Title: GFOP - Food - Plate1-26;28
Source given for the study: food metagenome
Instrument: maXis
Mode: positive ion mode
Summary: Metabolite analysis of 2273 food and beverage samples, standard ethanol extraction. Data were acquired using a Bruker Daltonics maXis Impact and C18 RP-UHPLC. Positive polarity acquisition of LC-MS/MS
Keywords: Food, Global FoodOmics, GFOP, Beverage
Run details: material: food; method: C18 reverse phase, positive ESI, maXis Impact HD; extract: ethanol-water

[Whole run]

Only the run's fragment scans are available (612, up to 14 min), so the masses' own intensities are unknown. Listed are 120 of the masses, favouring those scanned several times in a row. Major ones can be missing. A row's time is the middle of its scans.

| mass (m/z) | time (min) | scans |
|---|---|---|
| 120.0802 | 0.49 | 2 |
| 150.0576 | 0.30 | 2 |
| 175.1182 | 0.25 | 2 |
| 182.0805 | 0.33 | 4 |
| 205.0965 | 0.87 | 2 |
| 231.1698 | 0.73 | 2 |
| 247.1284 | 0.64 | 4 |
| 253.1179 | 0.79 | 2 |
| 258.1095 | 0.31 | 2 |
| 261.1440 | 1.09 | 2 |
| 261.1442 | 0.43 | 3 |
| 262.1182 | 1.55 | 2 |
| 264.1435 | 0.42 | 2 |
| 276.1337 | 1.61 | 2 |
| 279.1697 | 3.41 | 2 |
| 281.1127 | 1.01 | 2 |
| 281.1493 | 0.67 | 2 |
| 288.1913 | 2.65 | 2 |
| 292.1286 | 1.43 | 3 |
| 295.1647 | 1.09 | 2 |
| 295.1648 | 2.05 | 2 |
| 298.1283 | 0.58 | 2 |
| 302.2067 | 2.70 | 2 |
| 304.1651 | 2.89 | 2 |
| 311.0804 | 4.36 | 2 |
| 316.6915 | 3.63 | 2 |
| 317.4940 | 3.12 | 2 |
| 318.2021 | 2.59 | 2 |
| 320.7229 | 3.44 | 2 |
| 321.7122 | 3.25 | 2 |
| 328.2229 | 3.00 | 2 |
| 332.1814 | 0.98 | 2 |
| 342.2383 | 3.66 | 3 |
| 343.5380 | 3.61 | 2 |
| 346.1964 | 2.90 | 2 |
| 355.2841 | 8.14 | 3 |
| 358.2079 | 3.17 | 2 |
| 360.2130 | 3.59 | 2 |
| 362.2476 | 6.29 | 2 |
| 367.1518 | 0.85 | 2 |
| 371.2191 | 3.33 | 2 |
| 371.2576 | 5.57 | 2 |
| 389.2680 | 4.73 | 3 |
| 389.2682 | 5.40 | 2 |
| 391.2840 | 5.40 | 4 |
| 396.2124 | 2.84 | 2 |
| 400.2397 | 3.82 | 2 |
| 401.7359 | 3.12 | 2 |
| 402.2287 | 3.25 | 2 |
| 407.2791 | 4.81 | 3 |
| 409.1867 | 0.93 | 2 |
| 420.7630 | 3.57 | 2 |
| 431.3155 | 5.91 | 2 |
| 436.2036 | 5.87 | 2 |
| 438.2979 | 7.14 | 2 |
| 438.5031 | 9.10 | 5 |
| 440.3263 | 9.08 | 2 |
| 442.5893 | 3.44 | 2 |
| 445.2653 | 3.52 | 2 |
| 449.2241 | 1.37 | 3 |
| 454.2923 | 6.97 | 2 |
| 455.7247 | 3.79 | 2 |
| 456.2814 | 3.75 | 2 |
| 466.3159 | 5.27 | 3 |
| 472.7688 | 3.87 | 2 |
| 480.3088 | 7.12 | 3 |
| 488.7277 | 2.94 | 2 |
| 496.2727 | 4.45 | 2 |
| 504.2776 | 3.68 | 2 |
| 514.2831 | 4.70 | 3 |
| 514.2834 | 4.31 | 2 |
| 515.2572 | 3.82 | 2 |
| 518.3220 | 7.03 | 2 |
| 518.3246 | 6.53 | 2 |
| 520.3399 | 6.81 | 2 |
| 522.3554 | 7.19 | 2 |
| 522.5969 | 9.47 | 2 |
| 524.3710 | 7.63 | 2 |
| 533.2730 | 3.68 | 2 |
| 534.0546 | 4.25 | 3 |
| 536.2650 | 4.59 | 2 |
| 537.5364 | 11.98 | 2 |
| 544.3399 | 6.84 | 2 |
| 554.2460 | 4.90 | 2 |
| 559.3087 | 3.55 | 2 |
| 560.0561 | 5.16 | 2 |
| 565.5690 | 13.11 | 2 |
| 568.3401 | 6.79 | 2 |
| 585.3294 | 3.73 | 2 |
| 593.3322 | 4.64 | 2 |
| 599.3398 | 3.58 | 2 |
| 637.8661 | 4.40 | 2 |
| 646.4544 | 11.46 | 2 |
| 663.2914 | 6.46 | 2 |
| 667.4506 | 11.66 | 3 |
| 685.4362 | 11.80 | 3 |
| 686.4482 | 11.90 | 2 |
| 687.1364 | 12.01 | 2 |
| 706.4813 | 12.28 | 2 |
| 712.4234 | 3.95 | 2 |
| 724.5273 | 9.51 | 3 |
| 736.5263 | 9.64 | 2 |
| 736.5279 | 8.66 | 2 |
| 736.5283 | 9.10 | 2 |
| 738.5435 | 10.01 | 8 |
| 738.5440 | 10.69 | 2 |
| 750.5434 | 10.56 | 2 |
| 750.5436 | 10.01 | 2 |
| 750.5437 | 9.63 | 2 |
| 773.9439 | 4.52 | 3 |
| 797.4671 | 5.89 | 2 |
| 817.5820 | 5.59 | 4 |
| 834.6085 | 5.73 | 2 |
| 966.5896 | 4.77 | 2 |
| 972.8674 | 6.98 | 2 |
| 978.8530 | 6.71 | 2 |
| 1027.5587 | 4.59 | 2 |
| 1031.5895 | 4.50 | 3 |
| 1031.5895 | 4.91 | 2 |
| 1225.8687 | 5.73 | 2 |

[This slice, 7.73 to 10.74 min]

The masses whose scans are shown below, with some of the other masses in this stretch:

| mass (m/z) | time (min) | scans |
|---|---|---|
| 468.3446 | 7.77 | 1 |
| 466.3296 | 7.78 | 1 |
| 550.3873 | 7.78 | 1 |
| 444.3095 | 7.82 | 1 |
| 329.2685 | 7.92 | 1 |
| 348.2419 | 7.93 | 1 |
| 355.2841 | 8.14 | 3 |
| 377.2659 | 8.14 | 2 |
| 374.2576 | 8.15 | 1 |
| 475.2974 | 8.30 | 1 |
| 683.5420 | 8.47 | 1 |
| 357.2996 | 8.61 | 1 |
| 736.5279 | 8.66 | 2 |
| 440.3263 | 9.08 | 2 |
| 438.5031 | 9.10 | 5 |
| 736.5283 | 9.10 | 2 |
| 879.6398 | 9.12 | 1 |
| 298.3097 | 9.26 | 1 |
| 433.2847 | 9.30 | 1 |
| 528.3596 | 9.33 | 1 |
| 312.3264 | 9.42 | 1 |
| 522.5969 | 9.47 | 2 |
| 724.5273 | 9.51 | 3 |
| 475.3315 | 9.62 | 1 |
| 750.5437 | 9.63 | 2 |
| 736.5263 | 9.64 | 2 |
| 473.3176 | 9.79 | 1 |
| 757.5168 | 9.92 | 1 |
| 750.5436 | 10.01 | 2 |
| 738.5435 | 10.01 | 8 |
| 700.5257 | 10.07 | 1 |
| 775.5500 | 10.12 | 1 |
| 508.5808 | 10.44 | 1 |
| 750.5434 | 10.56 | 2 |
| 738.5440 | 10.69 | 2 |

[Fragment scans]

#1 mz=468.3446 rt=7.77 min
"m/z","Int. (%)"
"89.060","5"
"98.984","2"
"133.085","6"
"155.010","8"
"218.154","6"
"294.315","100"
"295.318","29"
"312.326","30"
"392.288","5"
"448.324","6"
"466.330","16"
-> Probably LPE O-18:0, C23H50NO6P, as [M+H]+. Confidence 0.88.
Peak formulas, by exact mass:
  155.010 C3H8O5P+
  218.154 C14H20NO+
  294.315 C20H40N+
  312.326 C20H42NO+

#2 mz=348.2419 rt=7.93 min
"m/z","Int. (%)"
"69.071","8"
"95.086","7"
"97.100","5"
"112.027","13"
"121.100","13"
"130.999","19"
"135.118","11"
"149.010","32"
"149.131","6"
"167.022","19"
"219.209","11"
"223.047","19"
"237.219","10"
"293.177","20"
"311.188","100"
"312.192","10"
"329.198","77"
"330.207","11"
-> Fragments with one fitting formula: 121.100 C9H13+, 97.100 C7H13+.

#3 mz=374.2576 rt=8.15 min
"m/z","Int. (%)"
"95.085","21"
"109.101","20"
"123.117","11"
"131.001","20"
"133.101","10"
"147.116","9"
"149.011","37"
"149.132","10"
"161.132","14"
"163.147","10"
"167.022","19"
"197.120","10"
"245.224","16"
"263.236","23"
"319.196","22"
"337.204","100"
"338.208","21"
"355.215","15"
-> Fragments with one fitting formula: 163.147 C12H19+, 161.132 C12H17+, 149.132 C11H17+, 147.116 C11H15+, 133.101 C10H13+, 109.101 C8H13+, 95.085 C7H11+.

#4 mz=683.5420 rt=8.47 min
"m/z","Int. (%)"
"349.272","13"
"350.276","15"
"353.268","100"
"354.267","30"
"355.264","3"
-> Ion formula probably C38H76NaO8+. Confidence 0.65.
Peak formulas, by exact mass:
  349.272 C22H37O3+
  353.268 C21H37O4+

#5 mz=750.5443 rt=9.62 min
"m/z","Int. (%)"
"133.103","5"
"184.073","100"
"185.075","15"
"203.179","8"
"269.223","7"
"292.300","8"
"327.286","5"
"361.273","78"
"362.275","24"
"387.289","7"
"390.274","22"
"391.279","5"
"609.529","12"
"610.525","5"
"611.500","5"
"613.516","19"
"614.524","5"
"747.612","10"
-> The ion is C43H77NO7P+. Confidence 0.99. Class: Glycerophospholipids.
Peak formulas, by exact mass:
  184.073 C5H15NO4P+
  203.179 C15H23+
  292.300 C20H38N+
  361.273 C23H37O3+
  387.289 C25H39O3+
  390.274 C20H41NO4P+
  613.516 C40H69O4+
  614.524 C36H73NO4P+

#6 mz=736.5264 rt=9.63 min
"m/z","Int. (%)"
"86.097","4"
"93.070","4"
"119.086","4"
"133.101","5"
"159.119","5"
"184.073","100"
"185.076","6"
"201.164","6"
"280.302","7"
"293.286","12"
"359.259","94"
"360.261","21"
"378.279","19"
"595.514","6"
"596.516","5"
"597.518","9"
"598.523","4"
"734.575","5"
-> The ion is C42H75NO7P+. Confidence 0.99. Class: Glycerophospholipids.
Peak formulas, by exact mass:
  133.101 C10H13+
  184.073 C5H15NO4P+
  201.164 C15H21+
  378.279 C26H36NO+
  596.516 C36H71NO3P+

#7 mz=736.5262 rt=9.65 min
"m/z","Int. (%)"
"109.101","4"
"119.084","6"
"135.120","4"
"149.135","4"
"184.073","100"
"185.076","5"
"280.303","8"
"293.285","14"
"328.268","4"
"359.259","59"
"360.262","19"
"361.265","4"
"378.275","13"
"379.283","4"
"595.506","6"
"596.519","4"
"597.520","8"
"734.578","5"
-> The ion is C42H75NO7P+. Confidence 0.99. Class: Glycerophospholipids.
Peak formulas, by exact mass:
  119.084 C9H11+
  184.073 C5H15NO4P+
  378.275 C19H41NO4P+
  379.283 C23H39O4+
  595.506 C40H67O3+
  597.520 C40H69O3+

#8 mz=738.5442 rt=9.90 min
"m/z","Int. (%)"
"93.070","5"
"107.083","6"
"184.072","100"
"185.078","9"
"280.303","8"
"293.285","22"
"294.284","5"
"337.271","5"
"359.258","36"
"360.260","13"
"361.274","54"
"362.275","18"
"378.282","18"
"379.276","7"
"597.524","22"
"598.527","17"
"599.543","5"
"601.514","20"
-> The ion is C42H77NO7P+. Confidence 0.98. Class: Glycerophospholipids.
Peak formulas, by exact mass:
  93.070 C7H9+
  184.072 C5H15NO4P+
  337.271 C21H37O3+
  359.258 C23H35O3+
  597.524 C40H69O3+
  598.527 C36H73NO3P+
  601.514 C39H69O4+

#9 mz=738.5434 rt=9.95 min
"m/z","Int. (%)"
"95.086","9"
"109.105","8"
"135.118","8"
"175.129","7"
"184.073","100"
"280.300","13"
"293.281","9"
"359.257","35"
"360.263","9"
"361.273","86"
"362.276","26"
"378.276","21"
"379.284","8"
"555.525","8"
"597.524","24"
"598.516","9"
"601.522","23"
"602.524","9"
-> The ion is C42H77NO7P+. Confidence 0.98. Class: Glycerophospholipids.
Peak formulas, by exact mass:
  95.086 C7H11+
  184.073 C5H15NO4P+
  280.300 C19H38N+
  359.257 C23H35O3+
  360.263 C19H39NO3P+
  361.273 C23H37O3+
  378.276 C19H41NO4P+
  379.284 C23H39O4+
  597.524 C40H69O3+
  598.516 C39H68NO3+

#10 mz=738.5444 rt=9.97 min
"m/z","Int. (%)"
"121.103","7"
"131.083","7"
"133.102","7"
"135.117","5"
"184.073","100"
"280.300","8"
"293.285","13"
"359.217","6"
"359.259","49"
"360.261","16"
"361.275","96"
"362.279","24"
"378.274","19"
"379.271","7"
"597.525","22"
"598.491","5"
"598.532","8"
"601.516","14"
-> The ion is C42H77NO7P+. Confidence 0.98. Class: Glycerophospholipids.
Peak formulas, by exact mass:
  135.117 C10H15+
  184.073 C5H15NO4P+
  280.300 C19H38N+
  359.217 C15H36O7P+
  361.275 C26H35N+•
  378.274 C19H41NO4P+
  597.525 C40H69O3+
  598.491 C35H69NO4P+
  598.532 C36H73NO3P+
  601.516 C39H69O4+

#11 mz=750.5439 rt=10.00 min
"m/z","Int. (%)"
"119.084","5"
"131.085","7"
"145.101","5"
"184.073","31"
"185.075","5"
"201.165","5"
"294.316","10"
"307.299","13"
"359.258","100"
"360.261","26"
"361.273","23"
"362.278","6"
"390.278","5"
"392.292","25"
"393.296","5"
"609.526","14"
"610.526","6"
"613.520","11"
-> The ion is C43H77NO7P+. Confidence 1.00. Class: Glycerophospholipids.
Peak formulas, by exact mass:
  131.085 C10H11+
  145.101 C11H13+
  184.073 C5H15NO4P+
  307.299 C21H39O+
  359.258 C23H35O3+
  361.273 C23H37O3+
  390.278 C27H36NO+

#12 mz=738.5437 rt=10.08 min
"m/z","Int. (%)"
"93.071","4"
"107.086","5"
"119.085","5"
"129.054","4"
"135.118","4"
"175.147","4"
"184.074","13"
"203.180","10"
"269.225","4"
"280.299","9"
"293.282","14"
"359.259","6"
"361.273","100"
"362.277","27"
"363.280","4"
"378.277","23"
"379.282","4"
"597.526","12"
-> The ion is C42H77NO7P+. Confidence 1.00. Class: Glycerophospholipids.
Peak formulas, by exact mass:
  93.071 C7H9+
  107.086 C8H11+
  119.085 C9H11+
  129.054 C6H9O3+
  175.147 C13H19+
  269.225 C20H29+
  280.299 C19H38N+
  293.282 C20H37O+
  361.273 C23H37O3+

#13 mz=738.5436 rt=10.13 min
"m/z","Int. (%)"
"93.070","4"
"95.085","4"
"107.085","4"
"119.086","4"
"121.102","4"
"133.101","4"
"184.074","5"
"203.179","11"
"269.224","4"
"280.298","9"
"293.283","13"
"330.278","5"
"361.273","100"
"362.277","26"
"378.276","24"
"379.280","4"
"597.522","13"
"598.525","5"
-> Ion formula probably C42H77NO7P+.
Peak formulas, by exact mass:
  93.070 C7H9+
  95.085 C7H11+
  107.085 C8H11+
  119.086 C9H11+
  121.102 C9H13+
  203.179 C15H23+
  269.224 C20H29+
  280.298 C19H38N+
  293.283 C20H37O+
  330.278 C22H36NO+
  361.273 C23H37O3+
  597.522 C40H69O3+

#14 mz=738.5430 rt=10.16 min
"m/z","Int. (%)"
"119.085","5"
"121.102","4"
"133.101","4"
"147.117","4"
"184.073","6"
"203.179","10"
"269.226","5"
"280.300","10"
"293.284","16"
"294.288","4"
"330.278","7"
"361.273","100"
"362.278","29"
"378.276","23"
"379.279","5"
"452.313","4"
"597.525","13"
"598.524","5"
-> The ion is C42H77NO7P+. Confidence 1.00. Class: Glycerophospholipids.
Peak formulas, by exact mass:
  119.085 C9H11+
  133.101 C10H13+
  184.073 C5H15NO4P+
  203.179 C15H23+
  269.226 C20H29+
  280.300 C19H38N+
  293.284 C20H37O+
  330.278 C22H36NO+
  361.273 C23H37O3+
  452.313 C22H47NO6P+

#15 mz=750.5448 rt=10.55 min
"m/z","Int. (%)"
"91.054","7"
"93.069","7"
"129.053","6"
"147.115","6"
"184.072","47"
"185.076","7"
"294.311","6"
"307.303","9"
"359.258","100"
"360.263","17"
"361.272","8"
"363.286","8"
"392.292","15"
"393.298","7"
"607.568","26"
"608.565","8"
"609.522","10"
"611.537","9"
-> The ion is C43H77NO7P+. Confidence 1.00. Class: Glycerophospholipids.
Peak formulas, by exact mass:
  91.054 C7H7+
  184.072 C5H15NO4P+
  359.258 C23H35O3+
  361.272 C23H37O3+
  363.286 C23H39O3+
  607.568 C42H73NO+•
  609.522 C41H69O3+
  611.537 C41H71O3+

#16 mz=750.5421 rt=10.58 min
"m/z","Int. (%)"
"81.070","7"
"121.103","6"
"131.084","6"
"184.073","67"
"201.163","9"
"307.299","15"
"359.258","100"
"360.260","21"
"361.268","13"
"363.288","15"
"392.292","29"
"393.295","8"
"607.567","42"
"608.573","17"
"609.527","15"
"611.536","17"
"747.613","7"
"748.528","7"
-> The ion is C43H77NO7P+. Confidence 1.00. Class: Glycerophospholipids.
Peak formulas, by exact mass:
  81.070 C6H9+
  184.073 C5H15NO4P+
  201.163 C15H21+
  307.299 C21H39O+
  359.258 C23H35O3+
  363.288 C23H39O3+
  607.567 C42H73NO+•
  611.536 C41H71O3+

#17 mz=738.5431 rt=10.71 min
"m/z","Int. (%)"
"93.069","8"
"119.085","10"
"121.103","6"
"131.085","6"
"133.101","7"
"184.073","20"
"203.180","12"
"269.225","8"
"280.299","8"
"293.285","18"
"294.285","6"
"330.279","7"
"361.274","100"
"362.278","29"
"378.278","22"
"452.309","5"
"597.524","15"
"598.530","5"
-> The ion is C42H77NO7P+. Confidence 1.00. Class: Glycerophospholipids.
Peak formulas, by exact mass:
  93.069 C7H9+
  119.085 C9H11+
  131.085 C10H11+
  133.101 C10H13+
  184.073 C5H15NO4P+
  203.180 C15H23+
  269.225 C20H29+
  280.299 C19H38N+
  330.279 C22H36NO+
  361.274 C23H37O3+
  378.278 C26H36NO+
  597.524 C40H69O3+

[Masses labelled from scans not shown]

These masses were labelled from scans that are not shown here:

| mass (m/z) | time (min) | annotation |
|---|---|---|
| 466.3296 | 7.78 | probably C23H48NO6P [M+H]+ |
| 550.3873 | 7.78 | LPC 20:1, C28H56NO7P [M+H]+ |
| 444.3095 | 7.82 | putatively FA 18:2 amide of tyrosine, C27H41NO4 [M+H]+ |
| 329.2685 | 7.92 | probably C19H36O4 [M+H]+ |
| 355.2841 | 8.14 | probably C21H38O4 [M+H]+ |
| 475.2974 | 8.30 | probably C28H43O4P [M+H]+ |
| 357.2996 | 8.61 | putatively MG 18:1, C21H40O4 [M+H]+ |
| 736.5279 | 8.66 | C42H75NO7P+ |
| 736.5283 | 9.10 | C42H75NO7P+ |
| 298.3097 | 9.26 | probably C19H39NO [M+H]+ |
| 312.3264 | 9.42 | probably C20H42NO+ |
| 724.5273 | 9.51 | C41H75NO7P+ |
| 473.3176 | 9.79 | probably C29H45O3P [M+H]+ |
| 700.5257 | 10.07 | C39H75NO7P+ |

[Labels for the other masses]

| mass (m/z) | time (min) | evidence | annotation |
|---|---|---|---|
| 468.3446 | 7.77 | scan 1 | likely LPE O-18:0, C23H50NO6P [M+H]+ |
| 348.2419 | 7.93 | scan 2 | no label |
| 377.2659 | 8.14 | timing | probably [M+Na]+ of the molecule that gives 355.2841 (C21H38O4) |
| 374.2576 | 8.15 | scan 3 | no label |
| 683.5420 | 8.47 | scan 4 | tentatively C38H76NaO8+ |
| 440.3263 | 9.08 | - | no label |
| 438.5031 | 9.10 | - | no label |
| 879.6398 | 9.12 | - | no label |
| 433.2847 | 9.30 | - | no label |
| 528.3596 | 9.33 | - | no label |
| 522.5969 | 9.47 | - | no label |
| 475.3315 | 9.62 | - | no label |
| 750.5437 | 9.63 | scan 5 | C43H77NO7P+ |
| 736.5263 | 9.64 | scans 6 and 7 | C42H75NO7P+ |
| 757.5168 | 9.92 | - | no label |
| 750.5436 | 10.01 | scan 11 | C43H77NO7P+ |
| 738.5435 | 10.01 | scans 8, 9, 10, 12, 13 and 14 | C42H77NO7P+ |
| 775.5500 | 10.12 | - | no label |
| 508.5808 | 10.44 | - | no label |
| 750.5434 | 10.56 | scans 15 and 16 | C43H77NO7P+ |
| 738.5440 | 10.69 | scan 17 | C42H77NO7P+ |

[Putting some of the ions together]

- At 8.14 min, 2 masses probably come from one molecule, C21H38O4: 355.2841 [M+H]+ and 377.2659 [M+Na]+.